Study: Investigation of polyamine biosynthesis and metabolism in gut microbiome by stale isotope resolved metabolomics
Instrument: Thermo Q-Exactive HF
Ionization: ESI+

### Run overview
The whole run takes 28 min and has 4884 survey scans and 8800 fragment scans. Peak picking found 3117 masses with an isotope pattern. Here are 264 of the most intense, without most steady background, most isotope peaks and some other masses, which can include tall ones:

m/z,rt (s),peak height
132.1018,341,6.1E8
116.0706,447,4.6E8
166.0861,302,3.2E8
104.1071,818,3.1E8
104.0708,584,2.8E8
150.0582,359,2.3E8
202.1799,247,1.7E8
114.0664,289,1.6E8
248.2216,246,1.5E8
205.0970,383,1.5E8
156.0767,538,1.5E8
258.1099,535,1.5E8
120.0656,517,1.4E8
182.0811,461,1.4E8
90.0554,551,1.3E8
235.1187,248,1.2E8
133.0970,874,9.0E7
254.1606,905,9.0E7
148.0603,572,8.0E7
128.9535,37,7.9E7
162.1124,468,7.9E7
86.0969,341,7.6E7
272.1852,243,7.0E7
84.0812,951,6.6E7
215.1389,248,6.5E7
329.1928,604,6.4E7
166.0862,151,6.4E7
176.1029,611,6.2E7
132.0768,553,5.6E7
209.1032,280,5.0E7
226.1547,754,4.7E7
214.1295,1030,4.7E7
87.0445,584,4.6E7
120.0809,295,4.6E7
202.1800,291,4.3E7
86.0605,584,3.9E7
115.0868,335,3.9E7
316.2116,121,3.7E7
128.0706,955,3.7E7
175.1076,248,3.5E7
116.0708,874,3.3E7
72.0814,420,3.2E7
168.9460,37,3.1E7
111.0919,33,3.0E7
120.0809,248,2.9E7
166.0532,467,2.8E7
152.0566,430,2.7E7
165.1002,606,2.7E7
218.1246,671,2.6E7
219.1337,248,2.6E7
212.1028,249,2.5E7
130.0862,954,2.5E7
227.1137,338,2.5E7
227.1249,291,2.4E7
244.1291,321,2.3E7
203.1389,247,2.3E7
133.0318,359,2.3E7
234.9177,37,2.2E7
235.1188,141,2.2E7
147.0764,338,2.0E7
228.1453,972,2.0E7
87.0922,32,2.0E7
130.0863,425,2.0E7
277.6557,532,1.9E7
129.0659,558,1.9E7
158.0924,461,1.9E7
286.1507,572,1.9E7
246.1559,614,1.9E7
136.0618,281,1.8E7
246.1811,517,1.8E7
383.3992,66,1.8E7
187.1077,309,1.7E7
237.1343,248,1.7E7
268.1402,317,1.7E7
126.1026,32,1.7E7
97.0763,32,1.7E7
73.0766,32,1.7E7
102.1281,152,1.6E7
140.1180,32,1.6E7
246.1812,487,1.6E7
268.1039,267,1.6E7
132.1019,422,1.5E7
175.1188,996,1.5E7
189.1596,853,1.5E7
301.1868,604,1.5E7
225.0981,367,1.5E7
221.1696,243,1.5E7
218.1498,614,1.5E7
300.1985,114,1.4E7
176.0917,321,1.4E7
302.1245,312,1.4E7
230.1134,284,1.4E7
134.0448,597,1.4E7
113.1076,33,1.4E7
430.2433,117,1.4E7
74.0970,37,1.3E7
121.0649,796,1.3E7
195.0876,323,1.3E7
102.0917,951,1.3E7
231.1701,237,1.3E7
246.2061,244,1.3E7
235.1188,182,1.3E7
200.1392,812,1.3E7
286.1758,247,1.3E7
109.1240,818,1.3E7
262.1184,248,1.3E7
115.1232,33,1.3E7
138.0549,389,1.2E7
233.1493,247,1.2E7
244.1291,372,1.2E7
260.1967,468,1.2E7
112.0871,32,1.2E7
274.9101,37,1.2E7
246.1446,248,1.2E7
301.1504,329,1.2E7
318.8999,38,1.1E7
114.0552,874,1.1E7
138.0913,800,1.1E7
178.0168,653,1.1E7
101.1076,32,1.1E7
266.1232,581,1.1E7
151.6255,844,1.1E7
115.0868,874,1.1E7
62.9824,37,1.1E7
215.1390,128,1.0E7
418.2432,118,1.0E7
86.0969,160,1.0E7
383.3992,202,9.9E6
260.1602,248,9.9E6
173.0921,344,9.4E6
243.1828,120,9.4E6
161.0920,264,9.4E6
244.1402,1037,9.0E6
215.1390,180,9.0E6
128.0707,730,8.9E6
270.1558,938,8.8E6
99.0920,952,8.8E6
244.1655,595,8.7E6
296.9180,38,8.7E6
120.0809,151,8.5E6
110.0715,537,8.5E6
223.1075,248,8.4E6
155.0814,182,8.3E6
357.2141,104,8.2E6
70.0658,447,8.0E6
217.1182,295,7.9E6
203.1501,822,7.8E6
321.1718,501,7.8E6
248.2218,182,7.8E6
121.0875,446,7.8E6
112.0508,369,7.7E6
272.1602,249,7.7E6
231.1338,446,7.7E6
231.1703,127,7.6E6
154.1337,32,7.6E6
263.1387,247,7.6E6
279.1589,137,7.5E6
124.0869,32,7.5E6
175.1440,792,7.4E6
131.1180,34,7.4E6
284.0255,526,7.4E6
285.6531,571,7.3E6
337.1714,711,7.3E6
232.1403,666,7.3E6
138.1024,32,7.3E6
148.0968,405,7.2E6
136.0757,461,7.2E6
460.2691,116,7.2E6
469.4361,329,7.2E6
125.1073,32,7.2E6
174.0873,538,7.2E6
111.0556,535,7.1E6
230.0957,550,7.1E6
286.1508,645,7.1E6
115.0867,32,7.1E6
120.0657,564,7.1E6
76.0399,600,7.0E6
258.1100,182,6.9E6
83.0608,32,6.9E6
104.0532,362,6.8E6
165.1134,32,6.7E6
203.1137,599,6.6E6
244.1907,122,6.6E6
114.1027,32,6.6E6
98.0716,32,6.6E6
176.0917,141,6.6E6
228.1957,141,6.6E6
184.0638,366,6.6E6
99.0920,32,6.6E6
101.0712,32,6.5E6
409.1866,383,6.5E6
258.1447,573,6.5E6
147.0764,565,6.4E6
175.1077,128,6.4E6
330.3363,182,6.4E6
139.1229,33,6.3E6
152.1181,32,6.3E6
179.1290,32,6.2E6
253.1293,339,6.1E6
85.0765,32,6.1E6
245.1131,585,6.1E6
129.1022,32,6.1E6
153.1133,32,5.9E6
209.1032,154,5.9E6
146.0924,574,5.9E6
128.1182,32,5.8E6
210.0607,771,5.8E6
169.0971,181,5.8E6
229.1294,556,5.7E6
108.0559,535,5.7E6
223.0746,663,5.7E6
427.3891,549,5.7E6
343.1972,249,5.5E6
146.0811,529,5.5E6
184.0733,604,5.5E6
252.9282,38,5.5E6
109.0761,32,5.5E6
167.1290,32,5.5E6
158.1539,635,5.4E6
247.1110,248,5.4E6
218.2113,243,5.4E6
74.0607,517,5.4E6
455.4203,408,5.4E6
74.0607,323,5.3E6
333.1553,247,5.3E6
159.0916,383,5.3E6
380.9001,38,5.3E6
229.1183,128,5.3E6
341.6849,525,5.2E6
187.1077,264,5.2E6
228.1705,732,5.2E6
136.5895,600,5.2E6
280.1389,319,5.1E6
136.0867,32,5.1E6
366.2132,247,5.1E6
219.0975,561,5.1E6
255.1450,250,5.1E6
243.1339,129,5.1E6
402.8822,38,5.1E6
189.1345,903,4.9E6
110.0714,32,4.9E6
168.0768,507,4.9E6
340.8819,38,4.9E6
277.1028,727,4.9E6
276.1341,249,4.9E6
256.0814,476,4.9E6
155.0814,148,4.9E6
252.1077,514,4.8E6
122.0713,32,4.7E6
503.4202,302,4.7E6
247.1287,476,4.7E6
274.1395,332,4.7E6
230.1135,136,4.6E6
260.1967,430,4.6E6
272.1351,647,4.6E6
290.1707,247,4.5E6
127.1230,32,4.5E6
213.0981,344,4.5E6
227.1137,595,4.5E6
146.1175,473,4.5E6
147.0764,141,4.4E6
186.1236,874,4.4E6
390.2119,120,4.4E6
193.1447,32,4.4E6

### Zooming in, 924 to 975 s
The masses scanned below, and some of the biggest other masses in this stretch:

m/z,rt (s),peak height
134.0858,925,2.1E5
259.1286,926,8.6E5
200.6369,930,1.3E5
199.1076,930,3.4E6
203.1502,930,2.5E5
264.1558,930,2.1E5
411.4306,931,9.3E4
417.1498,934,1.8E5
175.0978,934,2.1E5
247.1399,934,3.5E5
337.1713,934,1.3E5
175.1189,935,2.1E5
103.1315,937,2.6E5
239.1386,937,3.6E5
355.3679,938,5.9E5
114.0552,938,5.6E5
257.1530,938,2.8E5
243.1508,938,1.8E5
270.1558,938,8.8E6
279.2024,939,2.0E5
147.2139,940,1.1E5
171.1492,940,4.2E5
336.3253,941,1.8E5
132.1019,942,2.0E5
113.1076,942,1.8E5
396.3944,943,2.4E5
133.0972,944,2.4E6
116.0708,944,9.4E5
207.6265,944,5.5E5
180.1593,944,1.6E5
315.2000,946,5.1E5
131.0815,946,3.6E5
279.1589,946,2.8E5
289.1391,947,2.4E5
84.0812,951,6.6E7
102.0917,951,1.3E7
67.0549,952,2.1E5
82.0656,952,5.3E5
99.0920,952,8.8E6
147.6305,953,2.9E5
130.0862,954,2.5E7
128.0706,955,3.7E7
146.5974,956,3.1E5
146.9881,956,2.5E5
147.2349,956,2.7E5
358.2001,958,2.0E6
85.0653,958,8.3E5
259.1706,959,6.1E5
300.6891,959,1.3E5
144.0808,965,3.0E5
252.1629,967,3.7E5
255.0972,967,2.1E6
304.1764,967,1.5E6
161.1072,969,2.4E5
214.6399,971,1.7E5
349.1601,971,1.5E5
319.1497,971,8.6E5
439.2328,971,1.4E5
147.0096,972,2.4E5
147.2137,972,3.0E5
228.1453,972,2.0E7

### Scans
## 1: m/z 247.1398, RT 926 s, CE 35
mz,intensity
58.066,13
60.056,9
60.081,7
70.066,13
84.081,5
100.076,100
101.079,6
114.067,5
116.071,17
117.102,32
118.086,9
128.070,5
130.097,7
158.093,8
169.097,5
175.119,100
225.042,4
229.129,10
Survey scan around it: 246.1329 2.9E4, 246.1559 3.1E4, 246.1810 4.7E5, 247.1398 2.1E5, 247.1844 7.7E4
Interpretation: C9H19N4O4+; most likely C9H18N4O4 as [M+H]+. No structure assigned.
Peak formulas, by exact mass:
  229.129 C9H17N4O3+ (H2O lost)
  175.119 C6H15N4O2+ (C3H4O2 lost)
  169.097 C8H13N2O2+ (CH6N2O2 lost)
  158.093 C6H12N3O2+ (C3H7NO2 lost)
  130.097 C5H12N3O+
  128.070 C6H10NO2+
  118.086 C5H12NO2+
  117.102 C5H13N2O+
  116.071 C5H10NO2+
  114.067 C4H8N3O+
  100.076 C5H10NO+
  84.081 C5H10N+
  70.066 C4H8N+
  60.081 C3H10N+
  58.066 C3H8N+

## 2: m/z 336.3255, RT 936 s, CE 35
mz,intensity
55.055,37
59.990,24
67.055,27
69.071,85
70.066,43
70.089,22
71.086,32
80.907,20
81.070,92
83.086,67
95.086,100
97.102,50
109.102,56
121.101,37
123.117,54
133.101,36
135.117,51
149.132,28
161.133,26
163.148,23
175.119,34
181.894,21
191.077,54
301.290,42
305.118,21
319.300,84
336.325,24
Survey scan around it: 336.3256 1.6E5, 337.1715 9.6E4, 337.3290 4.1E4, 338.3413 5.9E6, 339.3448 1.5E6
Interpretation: Tentatively the lipid FA 22:2 amide (C22H41NO, [M+H]+).
Peak formulas, by exact mass:
  336.325 C22H42NO+ precursor
  319.300 C22H39O+ (NH3 lost)
  301.290 C22H37+ (H2O + NH3 lost)
  163.148 C12H19+
  161.133 C12H17+
  149.132 C11H17+
  135.117 C10H15+
  133.101 C10H13+
  123.117 C9H15+
  121.101 C9H13+
  109.102 C8H13+
  97.102 C7H13+
  95.086 C7H11+
  83.086 C6H11+
  81.070 C6H9+
  71.086 C5H11+
  70.066 C4H8N+
  69.071 C5H9+
  67.055 C5H7+
  55.055 C4H7+

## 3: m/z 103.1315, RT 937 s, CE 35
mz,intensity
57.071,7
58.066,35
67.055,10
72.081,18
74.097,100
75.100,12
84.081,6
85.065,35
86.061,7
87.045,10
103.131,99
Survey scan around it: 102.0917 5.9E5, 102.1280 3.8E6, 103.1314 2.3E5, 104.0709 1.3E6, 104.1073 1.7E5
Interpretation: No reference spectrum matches. Formula: undetermined.

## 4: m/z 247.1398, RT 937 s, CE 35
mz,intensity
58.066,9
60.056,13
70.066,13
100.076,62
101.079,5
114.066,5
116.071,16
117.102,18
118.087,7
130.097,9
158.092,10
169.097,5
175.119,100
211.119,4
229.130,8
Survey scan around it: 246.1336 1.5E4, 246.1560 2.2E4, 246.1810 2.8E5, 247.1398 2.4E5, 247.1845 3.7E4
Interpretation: C9H19N4O4+; most likely C9H18N4O4 as [M+H]+. No structure assigned. Likely class: Carboxylic acids and derivatives.
Peak formulas, by exact mass:
  229.130 C9H17N4O3+ (H2O lost)
  211.119 C9H15N4O2+ (2 H2O lost)
  175.119 C6H15N4O2+ (C3H4O2 lost)
  169.097 C8H13N2O2+ (CH6N2O2 lost)
  158.092 C6H12N3O2+ (C3H7NO2 lost)
  130.097 C5H12N3O+
  118.087 C5H12NO2+
  117.102 C5H13N2O+
  116.071 C5H10NO2+
  114.066 C4H8N3O+
  100.076 C5H10NO+
  70.066 C4H8N+
  58.066 C3H8N+

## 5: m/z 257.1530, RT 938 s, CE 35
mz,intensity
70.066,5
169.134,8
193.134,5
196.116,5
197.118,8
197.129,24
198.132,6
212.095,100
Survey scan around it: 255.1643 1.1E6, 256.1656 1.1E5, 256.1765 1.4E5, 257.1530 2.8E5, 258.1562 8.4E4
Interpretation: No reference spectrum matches. Formula: undetermined. Neutral losses: C2H7N to 212.095.

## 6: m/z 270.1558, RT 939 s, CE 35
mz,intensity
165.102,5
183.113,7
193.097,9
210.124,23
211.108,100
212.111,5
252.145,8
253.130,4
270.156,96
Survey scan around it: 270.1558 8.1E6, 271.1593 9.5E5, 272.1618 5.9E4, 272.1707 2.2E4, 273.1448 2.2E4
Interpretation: C11H20N5O3+; most likely C11H19N5O3 as [M+H]+. No structure assigned.
Peak formulas, by exact mass:
  270.156 C11H20N5O3+ precursor
  253.130 C11H17N4O3+ (NH3 lost)
  252.145 C11H18N5O2+ (H2O lost)
  211.108 C10H15N2O3+ (CH5N3 lost)
  210.124 C10H16N3O2+ (CH4N2O lost)
  193.097 C10H13N2O2+ (CH7N3O lost)
  183.113 C9H15N2O2+ (C2H5N3O lost)
  165.102 C9H13N2O+

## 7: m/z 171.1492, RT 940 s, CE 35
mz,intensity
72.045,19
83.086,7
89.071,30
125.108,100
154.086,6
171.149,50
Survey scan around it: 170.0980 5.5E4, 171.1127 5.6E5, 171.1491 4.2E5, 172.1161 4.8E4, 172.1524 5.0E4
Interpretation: C9H19N2O+; most likely C9H18N2O as [M+H]+. No structure assigned. The spectrum may be mixed.
Peak formulas, by exact mass:
  171.149 C9H19N2O+ precursor
  125.108 C7H13N2+ (C2H6O lost)
  89.071 C3H9N2O+ (C6H10 lost)
  83.086 C6H11+ (C3H8N2O lost)
  72.045 C3H6NO+ (C6H13N lost)

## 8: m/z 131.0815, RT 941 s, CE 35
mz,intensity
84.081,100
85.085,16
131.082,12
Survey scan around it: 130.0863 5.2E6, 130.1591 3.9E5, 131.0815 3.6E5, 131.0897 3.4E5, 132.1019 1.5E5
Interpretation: Ion formula C5H11N2O2+; adduct and structure open. The spectrum may be mixed.

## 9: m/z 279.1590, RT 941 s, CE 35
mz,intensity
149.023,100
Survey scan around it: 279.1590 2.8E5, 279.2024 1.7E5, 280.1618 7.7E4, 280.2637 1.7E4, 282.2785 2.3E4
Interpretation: C16H23O4+; most likely C16H22O4 as [M+H]+. No structure assigned. Likely class: Benzene and substituted derivatives. This scan alone may not settle the call.
Peak formulas, by exact mass:
  149.023 C8H5O3+
Chance of each structure for C16H22O4 [M+H]+:
  Dibutyl phthalate, CCCCOC(=O)c1ccccc1C(=O)OCCCC, p=0.47
  Diisobutyl phthalate, CC(C)COC(=O)c1ccccc1C(=O)OCC(C)C, p=0.14
  MEHP, CCCCC(CC)COC(=O)c1ccccc1C(=O)O, p=0.05
  not listed, p=0.34

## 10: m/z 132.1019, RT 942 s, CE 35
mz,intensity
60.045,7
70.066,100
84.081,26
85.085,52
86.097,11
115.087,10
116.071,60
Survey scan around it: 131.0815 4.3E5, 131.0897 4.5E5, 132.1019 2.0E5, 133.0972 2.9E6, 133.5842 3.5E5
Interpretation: C6H14NO2+; most likely C6H13NO2 as [M+H]+. No structure assigned.
Peak formulas, by exact mass:
  116.071 C5H10NO2+ (CH4 lost)
  86.097 C5H12N+ (CH2O2 lost)
  84.081 C5H10N+ (CH4O2 lost)
  70.066 C4H8N+ (C2H6O2 lost)
  60.045 C2H6NO+ (C4H8O lost)
Chance of each structure for C6H13NO2 [M+H]+:
  Leucine, CC(C)CC(N)C(=O)O, p=0.22
  Isoleucine, CCC(C)C(N)C(=O)O, p=0.06
  N-Methylvaline, CNC(C(=O)O)C(C)C, p=0.03
  not listed, p=0.69

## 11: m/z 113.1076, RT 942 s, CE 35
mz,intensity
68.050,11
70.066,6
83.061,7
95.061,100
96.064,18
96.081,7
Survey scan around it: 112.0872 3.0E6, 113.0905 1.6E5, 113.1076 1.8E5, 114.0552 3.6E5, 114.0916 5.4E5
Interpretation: C6H13N2+; most likely C6H12N2 as [M+H]+. No structure assigned. Much of the strong signal is not assigned to this ion. The spectrum may be mixed.

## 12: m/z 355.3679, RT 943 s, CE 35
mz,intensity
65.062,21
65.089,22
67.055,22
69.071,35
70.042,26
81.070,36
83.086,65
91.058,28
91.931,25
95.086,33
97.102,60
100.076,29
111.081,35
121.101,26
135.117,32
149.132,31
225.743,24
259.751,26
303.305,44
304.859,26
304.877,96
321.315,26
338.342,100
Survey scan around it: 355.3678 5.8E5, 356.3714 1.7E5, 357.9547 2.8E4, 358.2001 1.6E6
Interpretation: C22H47N2O+; most likely C22H43NO as [M+NH4]+. No structure assigned.
Peak formulas, by exact mass:
  338.342 C22H44NO+ (NH3 lost)
  149.132 C11H17+
  135.117 C10H15+
  121.101 C9H13+
  111.081 C7H11O+
  100.076 C5H10NO+
  97.102 C7H13+
  95.086 C7H11+
  83.086 C6H11+
  81.070 C6H9+
  69.071 C5H9+
  67.055 C5H7+

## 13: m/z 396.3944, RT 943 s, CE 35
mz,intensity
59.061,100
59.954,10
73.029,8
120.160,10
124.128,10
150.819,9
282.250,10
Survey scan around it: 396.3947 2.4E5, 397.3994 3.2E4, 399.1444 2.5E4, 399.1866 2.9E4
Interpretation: Ion formula probably C24H50N3O+. Another ion of the same compound would help confirm this.
Peak formulas, by exact mass:
  59.061 C2H7N2+

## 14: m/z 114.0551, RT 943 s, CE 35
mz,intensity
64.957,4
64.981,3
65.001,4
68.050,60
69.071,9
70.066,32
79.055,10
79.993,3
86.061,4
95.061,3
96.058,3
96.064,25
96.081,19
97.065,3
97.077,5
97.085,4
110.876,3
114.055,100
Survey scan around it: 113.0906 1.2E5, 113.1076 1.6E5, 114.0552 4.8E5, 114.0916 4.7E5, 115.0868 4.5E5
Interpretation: C5H8NO2+; most likely C5H7NO2 as [M+H]+. No structure assigned.
Peak formulas, by exact mass:
  114.055 C5H8NO2+ precursor
  86.061 C4H8NO+ (CO lost)
  70.066 C4H8N+ (CO2 lost)
  68.050 C4H6N+ (CH2O2 lost)
  65.001 C4HO+
Chance of each structure for C5H7NO2 [M+H]+:
  3,4-Dihydro-2H-pyrrole-5-carboxylic acid, O=C(O)C1=NCCC1, p=0.25
  not listed, p=0.75

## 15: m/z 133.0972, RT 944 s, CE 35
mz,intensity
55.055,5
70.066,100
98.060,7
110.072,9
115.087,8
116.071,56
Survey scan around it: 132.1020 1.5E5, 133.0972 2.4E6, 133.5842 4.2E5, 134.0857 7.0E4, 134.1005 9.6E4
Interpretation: Likely Ornithine, NCCCC(N)C(=O)O (C5H12N2O2, [M+H]+). Likely class: Carboxylic acids and derivatives.
Peak formulas, by exact mass:
  116.071 C5H10NO2+ (NH3 lost)
  115.087 C5H11N2O+ (H2O lost)
  98.060 C5H8NO+ (H2O + NH3 lost)
  70.066 C4H8N+ (CH5NO2 lost)
  55.055 C4H7+ (CH6N2O2 lost)
Chance of each structure for C5H12N2O2 [M+H]+:
  Ornithine, NCCCC(N)C(=O)O, p=0.81
  not listed, p=0.19

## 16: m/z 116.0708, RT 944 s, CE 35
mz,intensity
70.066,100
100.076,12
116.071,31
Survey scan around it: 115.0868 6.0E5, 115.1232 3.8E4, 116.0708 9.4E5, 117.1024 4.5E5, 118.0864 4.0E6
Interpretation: C5H10NO2+; most likely C5H9NO2 as [M+H]+. No structure assigned.
Peak formulas, by exact mass:
  116.071 C5H10NO2+ precursor
  70.066 C4H8N+ (CH2O2 lost)
Chance of each structure for C5H9NO2 [M+H]+:
  Proline, O=C(O)C1CCCN1, p=0.22
  not listed, p=0.78

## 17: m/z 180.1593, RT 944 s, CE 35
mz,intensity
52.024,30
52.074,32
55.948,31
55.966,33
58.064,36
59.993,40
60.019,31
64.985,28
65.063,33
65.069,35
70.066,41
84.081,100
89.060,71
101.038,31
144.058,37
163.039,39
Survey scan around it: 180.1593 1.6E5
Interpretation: Ion formula probably C8H22NO3+. Much of the strong signal is not assigned to this ion.

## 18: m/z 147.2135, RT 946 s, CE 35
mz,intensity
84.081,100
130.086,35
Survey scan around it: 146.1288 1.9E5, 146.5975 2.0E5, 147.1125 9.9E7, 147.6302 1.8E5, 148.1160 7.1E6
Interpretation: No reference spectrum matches. Formula: undetermined. The spectrum may be mixed.

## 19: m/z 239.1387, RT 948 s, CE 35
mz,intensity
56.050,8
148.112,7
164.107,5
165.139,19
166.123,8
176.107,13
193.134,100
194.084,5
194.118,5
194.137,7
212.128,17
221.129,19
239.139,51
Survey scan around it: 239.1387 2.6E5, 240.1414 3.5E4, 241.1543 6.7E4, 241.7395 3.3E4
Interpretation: Ion formula C12H19N2O3+; adduct and structure open.
Peak formulas, by exact mass:
  239.139 C12H19N2O3+ precursor
  221.129 C12H17N2O2+ (H2O lost)
  212.128 C11H18NO3+ (HCN lost)
  194.118 C11H16NO2+ (CH3NO lost)
  193.134 C11H17N2O+ (CH2O2 lost)
  176.107 C11H14NO+ (CH5NO2 lost)
  166.123 C10H16NO+ (C2H3NO2 lost)
  165.139 C10H17N2+ (C2H2O3 lost)
  164.107 C10H14NO+ (C2H5NO2 lost)
  148.112 C10H14N+ (C2H5NO3 lost)
  56.050 C3H6N+
Chance of each structure for C12H18N2O3 [M+H]+:
  O=C(O)C1C2CNCC(C2)C2CCCC(=O)N21, p=0.04
  2-amino-6-(2-formyl-5-methylpyrrol-1-yl)hexanoic acid, Cc1ccc(C=O)n1CCCCC(N)C(=O)O (in silico), p=0.04
  O=C(O)C1CC2(CN1)CC1(CCCC1)NC2=O, p=0.03
  not listed, p=0.89

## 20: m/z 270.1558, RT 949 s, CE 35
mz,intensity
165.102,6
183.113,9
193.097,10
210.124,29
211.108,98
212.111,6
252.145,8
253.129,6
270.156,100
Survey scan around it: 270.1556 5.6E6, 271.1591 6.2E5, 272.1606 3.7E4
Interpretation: C11H20N5O3+; most likely C11H19N5O3 as [M+H]+. No structure assigned.
Peak formulas, by exact mass:
  270.156 C11H20N5O3+ precursor
  253.129 C11H17N4O3+ (NH3 lost)
  252.145 C11H18N5O2+ (H2O lost)
  211.108 C10H15N2O3+ (CH5N3 lost)
  210.124 C10H16N3O2+ (CH4N2O lost)
  193.097 C10H13N2O2+ (CH7N3O lost)
  183.113 C9H15N2O2+ (C2H5N3O lost)
  165.102 C9H13N2O+

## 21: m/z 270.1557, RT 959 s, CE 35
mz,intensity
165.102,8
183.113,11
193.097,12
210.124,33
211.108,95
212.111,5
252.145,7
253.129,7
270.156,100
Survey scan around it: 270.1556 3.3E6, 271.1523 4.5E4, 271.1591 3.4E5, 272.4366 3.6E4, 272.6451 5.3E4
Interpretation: C11H20N5O3+; most likely C11H19N5O3 as [M+H]+. No structure assigned. Likely class: Carboxylic acids and derivatives.
Peak formulas, by exact mass:
  270.156 C11H20N5O3+ precursor
  253.129 C11H17N4O3+ (NH3 lost)
  252.145 C11H18N5O2+ (H2O lost)
  211.108 C10H15N2O3+ (CH5N3 lost)
  210.124 C10H16N3O2+ (CH4N2O lost)
  193.097 C10H13N2O2+ (CH7N3O lost)
  183.113 C9H15N2O2+ (C2H5N3O lost)
  165.102 C9H13N2O+

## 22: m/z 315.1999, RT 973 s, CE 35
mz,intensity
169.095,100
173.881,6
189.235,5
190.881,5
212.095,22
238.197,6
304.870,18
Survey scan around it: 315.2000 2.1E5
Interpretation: Ion formula probably C12H28N4NaO4+. This scan alone may not settle the call.
Peak formulas, by exact mass:
  169.095 C6H14N2NaO2+

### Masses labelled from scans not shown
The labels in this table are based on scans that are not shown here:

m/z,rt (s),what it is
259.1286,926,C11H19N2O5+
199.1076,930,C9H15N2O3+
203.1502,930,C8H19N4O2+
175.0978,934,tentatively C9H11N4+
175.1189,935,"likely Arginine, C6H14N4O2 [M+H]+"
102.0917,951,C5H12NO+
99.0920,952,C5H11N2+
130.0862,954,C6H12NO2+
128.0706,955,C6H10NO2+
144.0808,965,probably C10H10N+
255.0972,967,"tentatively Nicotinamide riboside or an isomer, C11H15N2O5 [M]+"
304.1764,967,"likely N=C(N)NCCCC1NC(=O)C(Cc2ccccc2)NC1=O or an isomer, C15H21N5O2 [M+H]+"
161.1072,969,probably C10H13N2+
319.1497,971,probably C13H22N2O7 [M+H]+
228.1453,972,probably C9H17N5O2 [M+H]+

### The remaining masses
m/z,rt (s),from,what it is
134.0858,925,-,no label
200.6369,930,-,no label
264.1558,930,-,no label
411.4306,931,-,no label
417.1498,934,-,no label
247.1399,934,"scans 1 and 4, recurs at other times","probably C9H18N4O4 [M+H]+ (perhaps background, or a peak's tail)"
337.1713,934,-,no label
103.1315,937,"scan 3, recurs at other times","no label (perhaps background, or a peak's tail)"
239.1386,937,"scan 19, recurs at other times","C12H19N2O3+ (perhaps background, or a peak's tail)"
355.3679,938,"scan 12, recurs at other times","probably C22H43NO [M+NH4]+ (perhaps background, or a peak's tail)"
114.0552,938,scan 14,probably C5H7NO2 [M+H]+
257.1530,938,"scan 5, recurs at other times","no label (perhaps background, or a peak's tail)"
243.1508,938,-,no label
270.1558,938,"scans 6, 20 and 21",probably C11H19N5O3 [M+H]+
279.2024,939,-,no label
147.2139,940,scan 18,no label
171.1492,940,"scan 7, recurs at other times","probably C9H18N2O [M+H]+ (the spectrum may be mixed) (perhaps background, or a peak's tail)"
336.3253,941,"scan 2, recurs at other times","tentatively FA 22:2 amide, C22H41NO [M+H]+, usually a lab contaminant (perhaps background, or a peak's tail)"
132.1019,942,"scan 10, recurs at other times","probably C6H13NO2 [M+H]+ (perhaps background, or a peak's tail)"
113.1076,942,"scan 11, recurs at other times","probably C6H12N2 [M+H]+ (the spectrum may be mixed) (perhaps background, or a peak's tail)"
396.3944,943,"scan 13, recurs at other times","tentatively C24H50N3O+ (perhaps background, or a peak's tail)"
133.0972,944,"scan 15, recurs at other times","likely Ornithine, C5H12N2O2 [M+H]+ (perhaps background, or a peak's tail)"
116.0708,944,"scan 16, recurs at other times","probably C5H9NO2 [M+H]+ (perhaps background, or a peak's tail)"
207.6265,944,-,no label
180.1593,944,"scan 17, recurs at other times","tentatively C8H22NO3+ (the spectrum may be mixed) (perhaps background, or a peak's tail)"
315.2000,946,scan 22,tentatively C12H28N4NaO4+
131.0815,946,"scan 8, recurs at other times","probably C5H11N2O2+ (the spectrum may be mixed) (perhaps background, or a peak's tail)"
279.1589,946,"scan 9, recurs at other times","probably C16H22O4 [M+H]+ (perhaps background, or a peak's tail)"
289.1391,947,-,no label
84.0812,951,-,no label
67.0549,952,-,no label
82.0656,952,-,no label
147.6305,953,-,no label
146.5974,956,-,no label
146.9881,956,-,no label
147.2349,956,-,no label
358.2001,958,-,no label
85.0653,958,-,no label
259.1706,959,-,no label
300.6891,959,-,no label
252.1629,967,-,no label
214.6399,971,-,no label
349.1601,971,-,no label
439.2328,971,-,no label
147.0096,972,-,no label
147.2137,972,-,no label